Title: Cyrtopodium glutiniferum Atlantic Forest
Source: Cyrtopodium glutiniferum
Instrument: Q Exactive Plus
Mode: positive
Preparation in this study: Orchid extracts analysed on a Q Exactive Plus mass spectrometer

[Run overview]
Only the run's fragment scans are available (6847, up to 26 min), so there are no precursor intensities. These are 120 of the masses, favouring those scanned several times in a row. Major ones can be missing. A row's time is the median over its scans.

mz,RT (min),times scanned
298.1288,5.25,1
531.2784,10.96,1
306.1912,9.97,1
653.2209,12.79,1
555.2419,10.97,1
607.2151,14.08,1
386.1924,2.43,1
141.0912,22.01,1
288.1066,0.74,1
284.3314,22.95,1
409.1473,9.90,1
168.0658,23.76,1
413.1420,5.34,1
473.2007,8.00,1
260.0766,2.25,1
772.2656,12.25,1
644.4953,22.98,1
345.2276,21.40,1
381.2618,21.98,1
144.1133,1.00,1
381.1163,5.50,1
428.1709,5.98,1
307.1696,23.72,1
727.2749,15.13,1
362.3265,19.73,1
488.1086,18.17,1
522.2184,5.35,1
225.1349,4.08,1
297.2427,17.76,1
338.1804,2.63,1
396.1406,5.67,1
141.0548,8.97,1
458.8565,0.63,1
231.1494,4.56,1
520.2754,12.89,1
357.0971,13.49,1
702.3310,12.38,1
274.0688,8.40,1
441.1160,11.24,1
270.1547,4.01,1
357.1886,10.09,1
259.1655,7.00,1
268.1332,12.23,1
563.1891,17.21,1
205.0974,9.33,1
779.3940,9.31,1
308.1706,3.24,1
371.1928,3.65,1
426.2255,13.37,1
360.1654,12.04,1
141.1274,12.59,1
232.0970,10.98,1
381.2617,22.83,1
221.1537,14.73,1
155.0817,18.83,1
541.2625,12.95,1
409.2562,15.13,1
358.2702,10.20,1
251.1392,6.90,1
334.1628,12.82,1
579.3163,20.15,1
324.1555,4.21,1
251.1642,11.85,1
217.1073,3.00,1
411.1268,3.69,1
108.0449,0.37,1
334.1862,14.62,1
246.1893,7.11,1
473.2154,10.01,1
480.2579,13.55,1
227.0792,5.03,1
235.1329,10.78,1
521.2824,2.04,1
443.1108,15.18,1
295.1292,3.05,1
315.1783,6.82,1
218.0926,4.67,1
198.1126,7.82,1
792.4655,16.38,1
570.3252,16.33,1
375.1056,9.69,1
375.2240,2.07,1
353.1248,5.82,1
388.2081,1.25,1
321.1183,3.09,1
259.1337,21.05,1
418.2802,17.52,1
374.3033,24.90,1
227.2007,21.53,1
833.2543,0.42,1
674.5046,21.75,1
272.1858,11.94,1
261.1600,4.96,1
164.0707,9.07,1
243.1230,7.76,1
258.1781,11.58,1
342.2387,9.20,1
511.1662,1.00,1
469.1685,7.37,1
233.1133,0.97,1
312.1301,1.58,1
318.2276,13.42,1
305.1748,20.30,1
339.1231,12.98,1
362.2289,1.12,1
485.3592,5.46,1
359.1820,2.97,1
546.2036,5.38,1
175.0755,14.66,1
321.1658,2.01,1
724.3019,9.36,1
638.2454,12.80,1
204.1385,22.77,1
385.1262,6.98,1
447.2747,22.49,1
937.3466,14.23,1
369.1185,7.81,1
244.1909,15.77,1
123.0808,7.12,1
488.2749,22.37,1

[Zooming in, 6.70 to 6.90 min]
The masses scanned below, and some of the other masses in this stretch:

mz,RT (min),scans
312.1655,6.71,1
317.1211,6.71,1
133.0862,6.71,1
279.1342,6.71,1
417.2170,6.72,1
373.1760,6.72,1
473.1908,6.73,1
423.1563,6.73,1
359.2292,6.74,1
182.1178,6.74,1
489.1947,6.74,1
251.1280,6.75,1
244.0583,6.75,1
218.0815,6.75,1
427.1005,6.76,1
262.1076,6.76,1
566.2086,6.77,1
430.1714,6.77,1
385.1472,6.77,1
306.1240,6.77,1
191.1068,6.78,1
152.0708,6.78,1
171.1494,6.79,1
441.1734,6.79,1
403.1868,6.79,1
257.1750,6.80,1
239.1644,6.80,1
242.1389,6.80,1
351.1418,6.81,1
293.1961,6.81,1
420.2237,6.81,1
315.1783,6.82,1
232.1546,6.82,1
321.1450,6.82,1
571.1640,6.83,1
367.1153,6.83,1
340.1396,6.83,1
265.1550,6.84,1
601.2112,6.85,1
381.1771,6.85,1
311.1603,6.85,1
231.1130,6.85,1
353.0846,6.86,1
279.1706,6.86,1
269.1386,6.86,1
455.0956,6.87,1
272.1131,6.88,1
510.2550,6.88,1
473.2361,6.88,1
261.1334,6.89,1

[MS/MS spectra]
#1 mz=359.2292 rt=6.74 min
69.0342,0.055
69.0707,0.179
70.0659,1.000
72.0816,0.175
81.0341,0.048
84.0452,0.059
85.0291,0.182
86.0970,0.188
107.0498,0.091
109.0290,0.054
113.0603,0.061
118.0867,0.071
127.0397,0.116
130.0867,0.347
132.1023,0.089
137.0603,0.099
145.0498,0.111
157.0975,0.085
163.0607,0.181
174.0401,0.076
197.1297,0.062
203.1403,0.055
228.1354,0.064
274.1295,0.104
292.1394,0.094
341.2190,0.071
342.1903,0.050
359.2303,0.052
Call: Likely formula C16H30N4O5 ([M+H]+, ion C16H31N4O5+). Confidence 0.97.

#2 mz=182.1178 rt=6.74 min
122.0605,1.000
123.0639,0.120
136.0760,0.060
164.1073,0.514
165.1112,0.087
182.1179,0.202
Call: Likely formula C10H15NO2 ([M+H]+, ion C10H16NO2+). Confidence 0.96.

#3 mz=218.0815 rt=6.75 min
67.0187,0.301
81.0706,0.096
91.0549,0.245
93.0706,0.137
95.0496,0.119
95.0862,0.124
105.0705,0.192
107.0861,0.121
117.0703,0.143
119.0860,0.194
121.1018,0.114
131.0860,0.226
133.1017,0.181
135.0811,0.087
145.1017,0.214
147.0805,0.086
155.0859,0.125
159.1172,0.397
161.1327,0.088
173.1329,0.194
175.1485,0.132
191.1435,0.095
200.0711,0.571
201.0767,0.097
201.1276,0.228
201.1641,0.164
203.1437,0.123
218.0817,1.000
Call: Mass differences fit H2O to 200.0711. Assigned product ions: 200.0711 C12H10NO2+, 131.0860 C10H11+, 119.0860 C9H11+, 105.0705 C8H9+, 91.0549 C7H7+, 67.0187 C4H3O+. Ion formula probably C12H12NO3+.

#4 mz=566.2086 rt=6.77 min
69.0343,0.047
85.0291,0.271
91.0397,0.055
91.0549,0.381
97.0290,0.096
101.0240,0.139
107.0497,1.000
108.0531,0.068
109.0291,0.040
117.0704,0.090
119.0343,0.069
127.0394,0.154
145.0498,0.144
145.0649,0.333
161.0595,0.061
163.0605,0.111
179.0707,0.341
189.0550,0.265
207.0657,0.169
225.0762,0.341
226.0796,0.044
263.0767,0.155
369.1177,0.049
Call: Fragment formulas: 225.0762 C11H13O5+, 179.0707 C10H11O3+, 107.0497 C7H7O+, 91.0549 C7H7+. Likely formula C23H32O15 ([M+NH4]+, ion C23H36NO15+). Confidence 0.96.

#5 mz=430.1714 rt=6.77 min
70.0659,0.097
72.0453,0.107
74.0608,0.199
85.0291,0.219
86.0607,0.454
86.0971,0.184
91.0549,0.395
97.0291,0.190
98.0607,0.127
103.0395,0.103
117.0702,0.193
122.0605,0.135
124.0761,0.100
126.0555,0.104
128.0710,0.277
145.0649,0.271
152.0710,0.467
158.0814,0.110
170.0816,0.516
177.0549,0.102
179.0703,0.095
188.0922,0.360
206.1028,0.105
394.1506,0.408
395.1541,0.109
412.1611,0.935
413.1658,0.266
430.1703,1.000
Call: The ion is C19H28NO10+. Confidence 0.97.

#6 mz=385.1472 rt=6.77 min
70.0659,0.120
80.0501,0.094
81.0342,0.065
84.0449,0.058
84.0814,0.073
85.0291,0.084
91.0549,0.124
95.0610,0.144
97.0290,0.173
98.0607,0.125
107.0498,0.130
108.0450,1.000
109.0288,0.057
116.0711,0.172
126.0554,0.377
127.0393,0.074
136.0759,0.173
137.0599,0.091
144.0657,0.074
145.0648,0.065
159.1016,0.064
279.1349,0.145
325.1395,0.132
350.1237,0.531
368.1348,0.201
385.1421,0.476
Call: Small ions: 136.0759 C8H10NO+, 126.0554 C6H8NO2+, 116.0711 C5H10NO2+, 108.0450 C6H6NO+, 97.0290 C5H5O2+.

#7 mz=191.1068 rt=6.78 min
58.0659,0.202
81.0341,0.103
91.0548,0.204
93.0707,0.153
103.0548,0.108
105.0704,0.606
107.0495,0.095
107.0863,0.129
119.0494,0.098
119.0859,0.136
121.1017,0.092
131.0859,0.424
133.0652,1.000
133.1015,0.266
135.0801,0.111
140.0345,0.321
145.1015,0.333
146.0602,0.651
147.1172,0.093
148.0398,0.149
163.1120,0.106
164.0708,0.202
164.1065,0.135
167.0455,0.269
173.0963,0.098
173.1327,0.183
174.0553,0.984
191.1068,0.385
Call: Fragments: 133.0652 C9H9O+, 131.0859 C10H11+, 105.0704 C8H9+. The ion is C12H15O2+. Confidence 1.00.

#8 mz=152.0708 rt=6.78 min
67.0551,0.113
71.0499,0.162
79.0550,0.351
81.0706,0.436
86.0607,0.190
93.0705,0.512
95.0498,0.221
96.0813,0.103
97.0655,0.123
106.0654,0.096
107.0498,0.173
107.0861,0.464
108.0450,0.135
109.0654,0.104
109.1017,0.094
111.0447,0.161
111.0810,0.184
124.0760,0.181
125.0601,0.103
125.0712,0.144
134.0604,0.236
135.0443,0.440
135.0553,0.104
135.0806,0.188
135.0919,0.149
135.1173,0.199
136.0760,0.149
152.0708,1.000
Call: The ion is C8H10NO2+. Confidence 0.99.

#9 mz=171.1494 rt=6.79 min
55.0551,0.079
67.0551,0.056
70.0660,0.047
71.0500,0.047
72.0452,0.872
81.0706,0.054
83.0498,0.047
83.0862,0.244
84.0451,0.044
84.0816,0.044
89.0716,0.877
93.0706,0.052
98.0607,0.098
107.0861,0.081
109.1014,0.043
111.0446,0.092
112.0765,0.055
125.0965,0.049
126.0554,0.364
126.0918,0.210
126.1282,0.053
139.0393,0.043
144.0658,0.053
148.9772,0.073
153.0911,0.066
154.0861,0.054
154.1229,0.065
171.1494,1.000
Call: Fragments: 126.0918 C7H12NO+, 107.0861 C8H11+, 98.0607 C5H8NO+, 89.0716 C3H9N2O+, 83.0862 C6H11+, 72.0452 C3H6NO+. Likely formula C9H18N2O ([M+H]+, ion C9H19N2O+). Confidence 0.92.
Candidates for C9H18N2O [M+H]+, with the chance of each:
  3-Cyclohexyl-1,1-dimethylurea, CN(C)C(=O)NC1CCCCC1, p=0.19
  none of these, p=0.81

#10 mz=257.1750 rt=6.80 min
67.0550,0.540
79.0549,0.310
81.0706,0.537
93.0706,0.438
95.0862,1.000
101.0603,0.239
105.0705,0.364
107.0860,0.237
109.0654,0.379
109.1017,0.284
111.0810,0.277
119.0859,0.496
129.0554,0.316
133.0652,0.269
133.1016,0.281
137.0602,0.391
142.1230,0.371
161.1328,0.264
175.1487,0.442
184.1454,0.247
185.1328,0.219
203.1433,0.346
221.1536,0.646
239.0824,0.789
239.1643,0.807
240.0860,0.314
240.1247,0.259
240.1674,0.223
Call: Mass differences fit H2O to 239.1643, 2 H2O to 221.1536, 3 H2O to 203.1433. Small ions: 129.0554 C6H9O3+, 109.0654 C7H9O+, 95.0862 C7H11+, 93.0706 C7H9+, 81.0706 C6H9+.

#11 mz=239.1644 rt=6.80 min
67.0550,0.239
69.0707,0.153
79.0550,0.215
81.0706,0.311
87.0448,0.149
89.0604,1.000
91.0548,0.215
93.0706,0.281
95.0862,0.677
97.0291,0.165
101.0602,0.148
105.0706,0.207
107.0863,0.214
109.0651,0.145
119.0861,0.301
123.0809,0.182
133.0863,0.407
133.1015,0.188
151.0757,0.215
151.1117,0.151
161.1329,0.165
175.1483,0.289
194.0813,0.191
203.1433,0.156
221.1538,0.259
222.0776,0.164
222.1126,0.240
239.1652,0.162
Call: The ion is C14H23O3+. Confidence 1.00.

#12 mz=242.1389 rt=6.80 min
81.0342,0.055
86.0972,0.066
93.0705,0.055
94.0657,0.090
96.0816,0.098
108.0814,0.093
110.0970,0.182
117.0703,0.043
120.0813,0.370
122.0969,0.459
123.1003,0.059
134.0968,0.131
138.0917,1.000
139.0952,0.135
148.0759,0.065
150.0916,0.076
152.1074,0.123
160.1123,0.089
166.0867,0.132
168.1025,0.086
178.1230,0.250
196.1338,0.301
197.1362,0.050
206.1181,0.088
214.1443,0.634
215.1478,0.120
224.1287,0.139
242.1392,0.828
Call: Likely formula C12H19NO4 ([M+H]+, ion C12H20NO4+). Confidence 0.96.

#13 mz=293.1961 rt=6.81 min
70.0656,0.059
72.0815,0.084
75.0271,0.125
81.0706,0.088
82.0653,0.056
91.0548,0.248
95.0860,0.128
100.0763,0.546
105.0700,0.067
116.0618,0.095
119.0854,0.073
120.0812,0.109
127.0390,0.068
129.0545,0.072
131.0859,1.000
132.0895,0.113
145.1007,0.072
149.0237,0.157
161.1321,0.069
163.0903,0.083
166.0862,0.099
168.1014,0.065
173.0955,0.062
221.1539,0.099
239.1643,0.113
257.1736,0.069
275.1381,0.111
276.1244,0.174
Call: Mass differences fit 3 H2O to 239.1643. Small ions: 120.0812 C8H10N+, 100.0763 C5H10NO+, 91.0548 C7H7+, 81.0706 C6H9+, 72.0815 C4H10N+.

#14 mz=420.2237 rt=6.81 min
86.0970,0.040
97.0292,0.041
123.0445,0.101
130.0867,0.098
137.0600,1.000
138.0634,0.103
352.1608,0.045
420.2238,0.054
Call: Assigned product ions: 137.0600 C8H9O2+, 123.0445 C7H7O2+. Likely formula C19H30O9 ([M+NH4]+, ion C19H34NO9+). Confidence 0.77.

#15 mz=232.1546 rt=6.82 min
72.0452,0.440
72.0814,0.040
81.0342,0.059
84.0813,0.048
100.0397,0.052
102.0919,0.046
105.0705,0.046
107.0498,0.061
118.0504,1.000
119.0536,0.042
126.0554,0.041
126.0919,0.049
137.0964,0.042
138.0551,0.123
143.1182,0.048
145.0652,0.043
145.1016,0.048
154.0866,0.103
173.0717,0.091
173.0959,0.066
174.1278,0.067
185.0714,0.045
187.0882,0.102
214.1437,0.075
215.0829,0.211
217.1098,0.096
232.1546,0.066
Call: The ion is C11H22NO4+. Confidence 0.96.

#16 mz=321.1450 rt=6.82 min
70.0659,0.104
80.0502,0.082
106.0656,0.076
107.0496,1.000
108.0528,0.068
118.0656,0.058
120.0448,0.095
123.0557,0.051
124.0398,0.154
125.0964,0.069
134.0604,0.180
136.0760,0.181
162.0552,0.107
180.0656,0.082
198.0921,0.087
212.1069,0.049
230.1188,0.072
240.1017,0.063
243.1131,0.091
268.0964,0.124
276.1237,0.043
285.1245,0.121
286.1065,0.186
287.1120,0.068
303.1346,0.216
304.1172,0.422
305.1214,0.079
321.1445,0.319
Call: The ion is C16H21N2O5+. Confidence 0.96.

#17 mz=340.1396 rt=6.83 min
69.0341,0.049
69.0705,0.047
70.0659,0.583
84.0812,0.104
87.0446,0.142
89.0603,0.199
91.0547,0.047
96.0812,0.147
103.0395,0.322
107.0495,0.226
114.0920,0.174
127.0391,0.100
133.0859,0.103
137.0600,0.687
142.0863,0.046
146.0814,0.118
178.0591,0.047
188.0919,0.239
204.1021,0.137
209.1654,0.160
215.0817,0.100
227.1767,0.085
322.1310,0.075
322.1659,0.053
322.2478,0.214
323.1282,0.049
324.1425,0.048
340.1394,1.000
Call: Mass differences fit H2O to 322.1310, C8H13NO5 to 137.0600. Likely formula C16H21NO7 ([M+H]+, ion C16H22NO7+). Confidence 0.73.

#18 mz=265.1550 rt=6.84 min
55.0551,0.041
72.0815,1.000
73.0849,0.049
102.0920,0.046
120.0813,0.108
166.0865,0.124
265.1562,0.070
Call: [M+H]+ of Valylphenylalanine (C14H20N2O3); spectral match. CC(C)C(N)C(=O)NC(Cc1ccccc1)C(=O)O. Class: Organic acids and derivatives / Carboxylic acids and derivatives.

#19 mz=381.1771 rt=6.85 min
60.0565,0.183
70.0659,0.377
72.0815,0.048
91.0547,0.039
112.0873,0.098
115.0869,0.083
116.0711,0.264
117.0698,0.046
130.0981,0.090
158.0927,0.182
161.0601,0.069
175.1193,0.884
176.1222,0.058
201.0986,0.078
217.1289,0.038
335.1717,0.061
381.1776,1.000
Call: Fragments: 175.1193 C6H15N4O2+, 116.0711 C5H10NO2+, 70.0659 C4H8N+. Likely formula C17H24N4O6 ([M+H]+, ion C17H25N4O6+). Confidence 1.00. Class: Carboxylic acids and derivatives.
Candidates for C17H24N4O6 [M+H]+, with the chance of each:
  N=C(N)NCCCC(NC(=O)CC(O)(Cc1ccccc1)C(=O)O)C(=O)O (in silico), p=0.14
  none of these, p=0.86

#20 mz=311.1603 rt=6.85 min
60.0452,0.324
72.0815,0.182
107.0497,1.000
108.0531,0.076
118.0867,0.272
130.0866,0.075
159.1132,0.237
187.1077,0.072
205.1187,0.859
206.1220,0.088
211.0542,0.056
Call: Likely formula C15H22N2O5 ([M+H]+, ion C15H23N2O5+). Confidence 0.99. Class: Carboxylic acids and derivatives.

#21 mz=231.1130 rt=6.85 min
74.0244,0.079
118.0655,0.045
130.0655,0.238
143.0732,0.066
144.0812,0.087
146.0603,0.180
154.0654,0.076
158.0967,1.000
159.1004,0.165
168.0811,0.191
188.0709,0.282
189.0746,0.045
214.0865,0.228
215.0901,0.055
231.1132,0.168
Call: Neutral losses: H3N (ammonia) to 214.0865. Diagnostic: 130.0655 indolylmethyl (quinolinium). Neutral formula C13H14N2O2 ([M+H]+); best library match Tetrahydroharman-3-carboxylic acid, SMILES CC1NC(C(=O)O)Cc2c1[nH]c1ccccc21. Compound class: Harmala alkaloids.

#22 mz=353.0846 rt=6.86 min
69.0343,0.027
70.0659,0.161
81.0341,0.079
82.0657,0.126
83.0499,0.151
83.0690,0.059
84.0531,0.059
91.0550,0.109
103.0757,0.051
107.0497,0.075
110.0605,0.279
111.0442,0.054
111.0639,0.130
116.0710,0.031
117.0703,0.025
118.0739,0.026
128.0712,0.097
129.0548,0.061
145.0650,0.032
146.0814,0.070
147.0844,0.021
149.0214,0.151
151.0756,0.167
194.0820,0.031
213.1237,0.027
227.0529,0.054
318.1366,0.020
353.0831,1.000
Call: Small ions: 110.0605 C6H8NO+, 91.0550 C7H7+, 83.0499 C5H7O+, 82.0657 C5H8N+, 70.0659 C4H8N+.

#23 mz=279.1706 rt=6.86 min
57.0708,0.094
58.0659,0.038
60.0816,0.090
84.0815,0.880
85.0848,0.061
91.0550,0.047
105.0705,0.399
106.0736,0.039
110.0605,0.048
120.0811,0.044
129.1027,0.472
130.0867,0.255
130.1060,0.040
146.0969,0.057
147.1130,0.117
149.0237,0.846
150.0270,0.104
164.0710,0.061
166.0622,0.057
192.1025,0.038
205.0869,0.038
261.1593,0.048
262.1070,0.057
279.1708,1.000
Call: Likely formula C15H22N2O3 ([M+H]+, ion C15H23N2O3+). Confidence 0.83. Class: Carboxylic acids and derivatives.

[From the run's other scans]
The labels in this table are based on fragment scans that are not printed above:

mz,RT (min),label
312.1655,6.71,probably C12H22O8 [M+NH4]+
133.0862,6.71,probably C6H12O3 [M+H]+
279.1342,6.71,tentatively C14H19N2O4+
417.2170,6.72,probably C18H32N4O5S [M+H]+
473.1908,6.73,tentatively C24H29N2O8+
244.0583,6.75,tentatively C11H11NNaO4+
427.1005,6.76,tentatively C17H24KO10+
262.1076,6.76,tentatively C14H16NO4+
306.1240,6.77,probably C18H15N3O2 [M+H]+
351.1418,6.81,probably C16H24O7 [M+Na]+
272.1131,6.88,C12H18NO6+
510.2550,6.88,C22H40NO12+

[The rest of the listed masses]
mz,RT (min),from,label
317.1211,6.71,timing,probably [M+Na]+ of the molecule that gives 312.1655 (C12H22O8)
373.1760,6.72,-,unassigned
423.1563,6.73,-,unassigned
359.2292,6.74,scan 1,probably C16H30N4O5 [M+H]+
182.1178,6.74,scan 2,probably C10H15NO2 [M+H]+
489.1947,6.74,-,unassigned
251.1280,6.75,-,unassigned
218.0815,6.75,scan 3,tentatively C12H12NO3+
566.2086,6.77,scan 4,probably C23H32O15 [M+NH4]+
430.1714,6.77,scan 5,C19H28NO10+
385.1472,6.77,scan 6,unassigned
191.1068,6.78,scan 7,C12H15O2+
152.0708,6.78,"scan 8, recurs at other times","C8H10NO2+ (perhaps background, or a peak's tail)"
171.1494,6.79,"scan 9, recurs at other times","probably C9H18N2O [M+H]+ (perhaps background, or a peak's tail)"
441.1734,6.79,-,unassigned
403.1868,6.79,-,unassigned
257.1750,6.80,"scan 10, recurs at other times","unassigned (perhaps background, or a peak's tail)"
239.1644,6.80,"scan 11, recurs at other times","C14H23O3+ (perhaps background, or a peak's tail)"
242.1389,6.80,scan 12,probably C12H19NO4 [M+H]+
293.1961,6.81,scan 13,unassigned
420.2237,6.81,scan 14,probably C19H30O9 [M+NH4]+
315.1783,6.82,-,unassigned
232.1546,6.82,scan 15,C11H22NO4+
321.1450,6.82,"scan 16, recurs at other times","C16H21N2O5+ (perhaps background, or a peak's tail)"
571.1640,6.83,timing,probably [M+Na]+ of the molecule that gives 566.2086 (C23H32O15)
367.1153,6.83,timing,probably [M+K]+ of the molecule that gives 351.1418 (C16H24O7)
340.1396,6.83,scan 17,probably C16H21NO7 [M+H]+
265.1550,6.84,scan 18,"putatively Valylphenylalanine, C14H20N2O3 [M+H]+"
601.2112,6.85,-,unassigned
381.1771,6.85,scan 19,probably C17H24N4O6 [M+H]+
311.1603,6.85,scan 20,probably C15H22N2O5 [M+H]+
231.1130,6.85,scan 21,"putatively Tetrahydroharman-3-carboxylic acid, C13H14N2O2 [M+H]+"
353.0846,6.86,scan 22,unassigned
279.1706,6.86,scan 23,probably C15H22N2O3 [M+H]+
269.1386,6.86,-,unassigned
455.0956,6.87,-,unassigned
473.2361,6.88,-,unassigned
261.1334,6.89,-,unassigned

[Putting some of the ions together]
- At 6.71 min, 2 masses probably come from one molecule, C12H22O8: 312.1655 [M+NH4]+ and 317.1211 [M+Na]+.
- At 6.77 min, 2 masses probably come from one molecule, C23H32O15: 566.2086 [M+NH4]+ and 571.1640 [M+Na]+.
- At 6.81 min, 2 masses probably come from one molecule, C16H24O7: 351.1418 [M+Na]+ and 367.1153 [M+K]+.